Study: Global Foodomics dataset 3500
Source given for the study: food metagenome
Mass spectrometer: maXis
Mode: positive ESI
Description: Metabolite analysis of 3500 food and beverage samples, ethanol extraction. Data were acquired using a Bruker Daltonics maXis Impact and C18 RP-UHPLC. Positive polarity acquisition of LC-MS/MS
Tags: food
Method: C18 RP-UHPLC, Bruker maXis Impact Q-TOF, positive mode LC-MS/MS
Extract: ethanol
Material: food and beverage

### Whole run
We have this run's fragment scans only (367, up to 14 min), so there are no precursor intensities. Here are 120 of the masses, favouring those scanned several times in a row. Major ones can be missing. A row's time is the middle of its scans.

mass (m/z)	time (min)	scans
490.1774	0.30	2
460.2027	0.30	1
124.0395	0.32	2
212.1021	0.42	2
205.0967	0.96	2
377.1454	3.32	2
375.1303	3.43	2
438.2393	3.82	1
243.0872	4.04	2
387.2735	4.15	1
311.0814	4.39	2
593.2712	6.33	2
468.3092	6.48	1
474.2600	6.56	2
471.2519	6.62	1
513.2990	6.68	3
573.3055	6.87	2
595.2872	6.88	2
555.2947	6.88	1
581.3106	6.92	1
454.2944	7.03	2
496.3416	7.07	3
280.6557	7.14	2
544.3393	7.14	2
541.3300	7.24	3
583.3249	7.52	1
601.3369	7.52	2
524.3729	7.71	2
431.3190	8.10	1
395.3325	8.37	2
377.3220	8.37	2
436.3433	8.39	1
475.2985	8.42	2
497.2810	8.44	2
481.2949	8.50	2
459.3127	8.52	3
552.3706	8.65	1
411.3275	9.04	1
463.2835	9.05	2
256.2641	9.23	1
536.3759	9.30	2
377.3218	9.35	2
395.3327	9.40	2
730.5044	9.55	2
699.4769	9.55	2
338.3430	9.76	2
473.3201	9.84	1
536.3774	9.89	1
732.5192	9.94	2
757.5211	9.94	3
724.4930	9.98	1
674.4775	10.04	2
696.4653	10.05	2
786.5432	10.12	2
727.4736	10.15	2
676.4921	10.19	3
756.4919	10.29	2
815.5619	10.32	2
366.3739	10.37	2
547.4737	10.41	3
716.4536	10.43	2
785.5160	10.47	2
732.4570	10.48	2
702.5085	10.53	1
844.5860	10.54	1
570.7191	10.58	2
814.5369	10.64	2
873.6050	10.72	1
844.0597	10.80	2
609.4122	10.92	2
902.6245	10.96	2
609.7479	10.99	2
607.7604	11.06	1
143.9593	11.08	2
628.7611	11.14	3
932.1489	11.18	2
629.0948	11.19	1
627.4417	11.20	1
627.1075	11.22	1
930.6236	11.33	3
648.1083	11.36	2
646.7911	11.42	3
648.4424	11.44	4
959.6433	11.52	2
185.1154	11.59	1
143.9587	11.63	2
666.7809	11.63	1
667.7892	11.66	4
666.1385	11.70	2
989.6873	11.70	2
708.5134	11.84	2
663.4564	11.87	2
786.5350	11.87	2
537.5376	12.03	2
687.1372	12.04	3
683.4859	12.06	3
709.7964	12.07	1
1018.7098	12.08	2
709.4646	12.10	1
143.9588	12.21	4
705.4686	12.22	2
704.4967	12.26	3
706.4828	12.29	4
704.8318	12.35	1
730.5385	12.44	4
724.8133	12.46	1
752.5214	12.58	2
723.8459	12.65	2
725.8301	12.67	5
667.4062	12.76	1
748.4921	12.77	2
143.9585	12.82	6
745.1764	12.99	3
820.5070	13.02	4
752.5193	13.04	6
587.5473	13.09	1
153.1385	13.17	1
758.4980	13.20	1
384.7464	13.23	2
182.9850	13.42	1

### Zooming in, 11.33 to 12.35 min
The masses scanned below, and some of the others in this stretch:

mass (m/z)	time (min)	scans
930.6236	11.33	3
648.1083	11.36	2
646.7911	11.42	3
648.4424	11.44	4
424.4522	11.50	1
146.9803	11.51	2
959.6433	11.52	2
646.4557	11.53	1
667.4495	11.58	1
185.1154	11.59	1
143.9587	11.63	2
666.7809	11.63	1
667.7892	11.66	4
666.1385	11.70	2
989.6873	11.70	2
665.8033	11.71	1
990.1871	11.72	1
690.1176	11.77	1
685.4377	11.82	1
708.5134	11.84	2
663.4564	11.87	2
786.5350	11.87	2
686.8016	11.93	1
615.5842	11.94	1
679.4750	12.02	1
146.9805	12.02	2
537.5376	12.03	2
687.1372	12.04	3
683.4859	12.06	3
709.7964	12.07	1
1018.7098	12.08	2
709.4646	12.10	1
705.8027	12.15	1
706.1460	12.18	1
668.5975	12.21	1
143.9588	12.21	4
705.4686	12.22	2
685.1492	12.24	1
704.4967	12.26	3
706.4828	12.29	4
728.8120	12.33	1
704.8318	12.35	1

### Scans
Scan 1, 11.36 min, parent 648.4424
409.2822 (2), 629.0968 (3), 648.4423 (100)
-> Tentative composition C39H63NNaO3S+. A better scan would help confirm this.

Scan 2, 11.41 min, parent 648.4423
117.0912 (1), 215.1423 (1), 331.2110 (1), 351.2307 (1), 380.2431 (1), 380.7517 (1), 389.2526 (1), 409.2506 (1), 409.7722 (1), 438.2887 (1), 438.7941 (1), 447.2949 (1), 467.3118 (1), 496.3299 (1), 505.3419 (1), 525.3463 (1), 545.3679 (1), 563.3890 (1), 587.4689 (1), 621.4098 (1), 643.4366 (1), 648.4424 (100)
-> Tentative composition C39H63NNaO3S+. A better scan would help confirm this.
Assigned peaks:
  m/z 648.4424 C39H63NNaO3S+ (precursor)
  m/z 496.3299 C31H46NO2S+
  m/z 380.2431 C25H34NS+
  m/z 331.2110 C21H31OS+
  m/z 117.0912 C6H13O2+

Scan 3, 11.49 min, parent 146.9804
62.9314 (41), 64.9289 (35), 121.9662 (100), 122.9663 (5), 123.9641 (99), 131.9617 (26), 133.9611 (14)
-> Likely inorganic or metal-containing ion.

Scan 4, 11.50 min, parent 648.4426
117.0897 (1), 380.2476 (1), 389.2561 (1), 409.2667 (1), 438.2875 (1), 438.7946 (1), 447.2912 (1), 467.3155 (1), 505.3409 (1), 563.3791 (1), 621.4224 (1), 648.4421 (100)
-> Tentative composition C39H63NNaO3S+. A better scan would help confirm this.

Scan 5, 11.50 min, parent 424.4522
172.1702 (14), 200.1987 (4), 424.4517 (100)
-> Tentative composition C28H58NO+.
Possible structures for C28H57NO [M+H]+ (probability):
  N-octadecyldecanamide, CCCCCCCCCCCCCCCCCCNC(=O)CCCCCCCCC: 0.35
  N-hexadecyldodecanamide, CCCCCCCCCCCCCCCCNC(=O)CCCCCCCCCCC: 0.05
  7,7-dimethyl-N-octadecyloctanamide, CCCCCCCCCCCCCCCCCCNC(=O)CCCCCC(C)(C)C: 0.04
  other: 0.56
Assigned peaks:
  m/z 424.4517 C28H58NO+ (precursor)
  m/z 172.1702 C10H22NO+

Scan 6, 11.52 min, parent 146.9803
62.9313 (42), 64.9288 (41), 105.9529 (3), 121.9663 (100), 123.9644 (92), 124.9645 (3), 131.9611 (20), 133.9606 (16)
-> Likely inorganic or metal-containing ion.

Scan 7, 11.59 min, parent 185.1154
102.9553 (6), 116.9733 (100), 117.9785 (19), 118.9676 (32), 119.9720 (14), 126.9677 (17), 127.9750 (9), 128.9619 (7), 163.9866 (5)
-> Likely inorganic or metal-containing ion.

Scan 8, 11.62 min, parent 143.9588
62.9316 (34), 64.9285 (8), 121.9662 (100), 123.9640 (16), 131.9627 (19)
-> Likely inorganic or metal-containing ion.

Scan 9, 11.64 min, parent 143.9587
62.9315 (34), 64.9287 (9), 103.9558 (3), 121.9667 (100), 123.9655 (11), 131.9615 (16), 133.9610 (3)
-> Likely inorganic or metal-containing ion.

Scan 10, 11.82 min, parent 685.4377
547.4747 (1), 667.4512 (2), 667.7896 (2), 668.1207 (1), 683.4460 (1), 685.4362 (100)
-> Composition C42H63NaO4P+; not identified further. This ion alone may not settle the call.

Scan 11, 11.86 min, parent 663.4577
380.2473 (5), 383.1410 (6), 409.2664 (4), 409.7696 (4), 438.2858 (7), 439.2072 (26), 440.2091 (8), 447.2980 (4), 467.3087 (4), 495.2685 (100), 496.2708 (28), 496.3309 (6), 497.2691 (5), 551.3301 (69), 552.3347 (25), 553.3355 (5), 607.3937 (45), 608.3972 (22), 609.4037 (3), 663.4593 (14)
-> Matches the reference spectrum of Tris(2,4-di-tert-butylphenyl)phosphate. Formula C42H63O4P, ion [M+H]+, structure CC(C)(C)c1ccc(OP(=O)(Oc2ccc(C(C)(C)C)cc2C(C)(C)C)Oc2ccc(C(C)(C)C)cc2C(C)(C)C)c(C(C)(C)C)c1. Belongs to Organic phosphoric acids and derivatives.
Assigned peaks:
  m/z 663.4593 C42H64O4P+ (precursor)
  m/z 609.4037 C38H58O4P+ (loss of C4H6)
  m/z 607.3937 C38H56O4P+ (loss of C4H8)
  m/z 551.3301 C34H48O4P+
  m/z 495.2685 C30H40O4P+
  m/z 439.2072 C26H32O4P+
  m/z 383.1410 C22H24O4P+

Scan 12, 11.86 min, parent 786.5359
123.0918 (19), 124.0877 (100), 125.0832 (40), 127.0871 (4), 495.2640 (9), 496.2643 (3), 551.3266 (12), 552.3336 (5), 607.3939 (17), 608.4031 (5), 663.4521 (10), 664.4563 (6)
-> Tentative composition C42H77NO10P+. A better scan would help confirm this.
Assigned peaks:
  m/z 607.3939 C31H60O9P+
  m/z 552.3336 C26H51NO9P+

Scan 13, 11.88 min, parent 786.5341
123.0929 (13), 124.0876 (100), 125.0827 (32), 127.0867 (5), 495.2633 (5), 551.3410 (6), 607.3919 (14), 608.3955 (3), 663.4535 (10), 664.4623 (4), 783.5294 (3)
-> Tentative composition C42H77NO10P+. A better scan would help confirm this.

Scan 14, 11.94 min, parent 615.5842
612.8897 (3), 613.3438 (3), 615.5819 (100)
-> Tentative composition C38H76N2NaO2+. A better scan would help confirm this.

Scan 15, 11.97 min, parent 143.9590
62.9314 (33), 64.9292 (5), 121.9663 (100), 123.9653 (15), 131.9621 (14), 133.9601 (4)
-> Likely inorganic or metal-containing ion.

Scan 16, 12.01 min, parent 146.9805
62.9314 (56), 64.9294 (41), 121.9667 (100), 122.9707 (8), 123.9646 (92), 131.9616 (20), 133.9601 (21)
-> Likely inorganic or metal-containing ion.

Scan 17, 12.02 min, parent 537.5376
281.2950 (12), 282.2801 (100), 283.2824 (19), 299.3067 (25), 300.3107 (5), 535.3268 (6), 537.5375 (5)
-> Tentatively N-[2-(hexadecanoylamino)ethyl]hexadecanamide, CCCCCCCCCCCCCCCC(=O)NCCNC(=O)CCCCCCCCCCCCCCC or a related isomer (C34H68N2O2, [M+H]+). Class: Fatty Acyls.
Assigned peaks:
  m/z 537.5375 C34H69N2O2+ (precursor)
  m/z 299.3067 C18H39N2O+
  m/z 282.2801 C18H36NO+
  m/z 281.2950 C18H37N2+

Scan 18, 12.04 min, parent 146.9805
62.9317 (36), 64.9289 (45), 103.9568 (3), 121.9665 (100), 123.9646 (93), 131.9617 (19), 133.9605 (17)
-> Likely inorganic or metal-containing ion.

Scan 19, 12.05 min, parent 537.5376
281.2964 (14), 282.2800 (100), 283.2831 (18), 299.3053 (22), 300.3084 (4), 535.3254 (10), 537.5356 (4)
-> Tentatively N-[2-(hexadecanoylamino)ethyl]hexadecanamide, CCCCCCCCCCCCCCCC(=O)NCCNC(=O)CCCCCCCCCCCCCCC or a related isomer (C34H68N2O2, [M+H]+).
Assigned peaks:
  m/z 537.5356 C34H69N2O2+ (precursor)
  m/z 299.3053 C18H39N2O+
  m/z 282.2800 C18H36NO+
  m/z 281.2964 C18H37N2+

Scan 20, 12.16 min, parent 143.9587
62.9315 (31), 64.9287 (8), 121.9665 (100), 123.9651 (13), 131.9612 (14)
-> Likely inorganic or metal-containing ion.

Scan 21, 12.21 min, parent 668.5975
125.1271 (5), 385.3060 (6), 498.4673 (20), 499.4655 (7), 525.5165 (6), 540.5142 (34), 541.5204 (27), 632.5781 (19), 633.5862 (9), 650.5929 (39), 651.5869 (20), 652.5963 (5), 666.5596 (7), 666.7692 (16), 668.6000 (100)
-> Likely inorganic or metal-containing ion.

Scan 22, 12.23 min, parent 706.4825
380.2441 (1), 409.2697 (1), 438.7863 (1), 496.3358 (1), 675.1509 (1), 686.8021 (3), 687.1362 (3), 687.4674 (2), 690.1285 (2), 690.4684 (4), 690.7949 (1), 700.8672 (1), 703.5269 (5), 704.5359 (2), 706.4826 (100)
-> Tentative composition C40H69NO7P+. A better scan would help confirm this.

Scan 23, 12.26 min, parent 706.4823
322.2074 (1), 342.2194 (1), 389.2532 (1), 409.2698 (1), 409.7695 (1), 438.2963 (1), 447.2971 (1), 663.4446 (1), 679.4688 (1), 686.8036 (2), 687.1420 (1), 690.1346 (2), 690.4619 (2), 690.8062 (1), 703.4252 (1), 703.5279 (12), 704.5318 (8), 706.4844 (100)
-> Tentative composition C40H69NO7P+. A better scan would help confirm this.

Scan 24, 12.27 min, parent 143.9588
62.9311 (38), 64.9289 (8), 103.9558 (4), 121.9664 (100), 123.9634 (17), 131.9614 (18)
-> Likely inorganic or metal-containing ion.

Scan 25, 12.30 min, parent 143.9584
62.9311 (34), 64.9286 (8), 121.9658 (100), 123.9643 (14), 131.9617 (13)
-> Likely inorganic or metal-containing ion.

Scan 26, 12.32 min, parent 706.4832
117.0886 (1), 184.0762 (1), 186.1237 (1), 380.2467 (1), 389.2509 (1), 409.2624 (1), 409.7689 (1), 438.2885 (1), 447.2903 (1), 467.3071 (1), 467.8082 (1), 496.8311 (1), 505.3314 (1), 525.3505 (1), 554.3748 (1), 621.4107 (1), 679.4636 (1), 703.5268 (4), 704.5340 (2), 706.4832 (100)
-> Tentative composition C40H69NO7P+. A better scan would help confirm this.

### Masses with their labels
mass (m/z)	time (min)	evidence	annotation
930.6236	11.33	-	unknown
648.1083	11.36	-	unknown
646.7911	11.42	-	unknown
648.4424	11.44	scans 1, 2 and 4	tentatively C39H63NNaO3S+
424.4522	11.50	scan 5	tentatively C28H58NO+
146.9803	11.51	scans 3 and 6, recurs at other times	probably an inorganic or metal-containing ion (perhaps background, or a peak's tail)
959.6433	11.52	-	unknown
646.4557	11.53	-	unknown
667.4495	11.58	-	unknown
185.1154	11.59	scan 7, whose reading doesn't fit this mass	unknown
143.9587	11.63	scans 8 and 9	probably an inorganic or metal-containing ion
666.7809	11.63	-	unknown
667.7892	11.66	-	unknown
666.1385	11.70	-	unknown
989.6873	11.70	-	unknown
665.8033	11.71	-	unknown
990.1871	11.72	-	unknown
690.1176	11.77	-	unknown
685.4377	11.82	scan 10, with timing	probably [M+Na]+ of the molecule that gives 663.4564 (putatively Tris(2,4-di-tert-butylphenyl)phosphate), usually a lab contaminant
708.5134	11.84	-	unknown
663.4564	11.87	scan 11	putatively Tris(2,4-di-tert-butylphenyl)phosphate, C42H63O4P [M+H]+, usually a lab contaminant
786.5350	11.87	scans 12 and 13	tentatively C42H77NO10P+
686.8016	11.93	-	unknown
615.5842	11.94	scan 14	tentatively C38H76N2NaO2+
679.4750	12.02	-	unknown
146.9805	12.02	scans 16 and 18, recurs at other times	probably an inorganic or metal-containing ion (perhaps background, or a peak's tail)
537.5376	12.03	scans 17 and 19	tentatively N-[2-(hexadecanoylamino)ethyl]hexadecanamide or an isomer, C34H68N2O2 [M+H]+, usually a lab contaminant
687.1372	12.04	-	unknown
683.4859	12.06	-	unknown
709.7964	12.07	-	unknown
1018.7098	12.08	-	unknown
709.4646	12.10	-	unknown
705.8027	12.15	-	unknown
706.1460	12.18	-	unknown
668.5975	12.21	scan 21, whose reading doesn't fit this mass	unknown
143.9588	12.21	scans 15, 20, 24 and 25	probably an inorganic or metal-containing ion
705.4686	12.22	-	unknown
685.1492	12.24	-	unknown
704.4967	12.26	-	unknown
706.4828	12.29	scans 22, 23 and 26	tentatively C40H69NO7P+
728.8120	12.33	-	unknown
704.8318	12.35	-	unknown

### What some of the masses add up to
- At 11.87 min, 2 masses probably come from one molecule, putatively Tris(2,4-di-tert-butylphenyl)phosphate (C42H63O4P), usually a lab contaminant: 663.4564 [M+H]+ and 685.4377 [M+Na]+.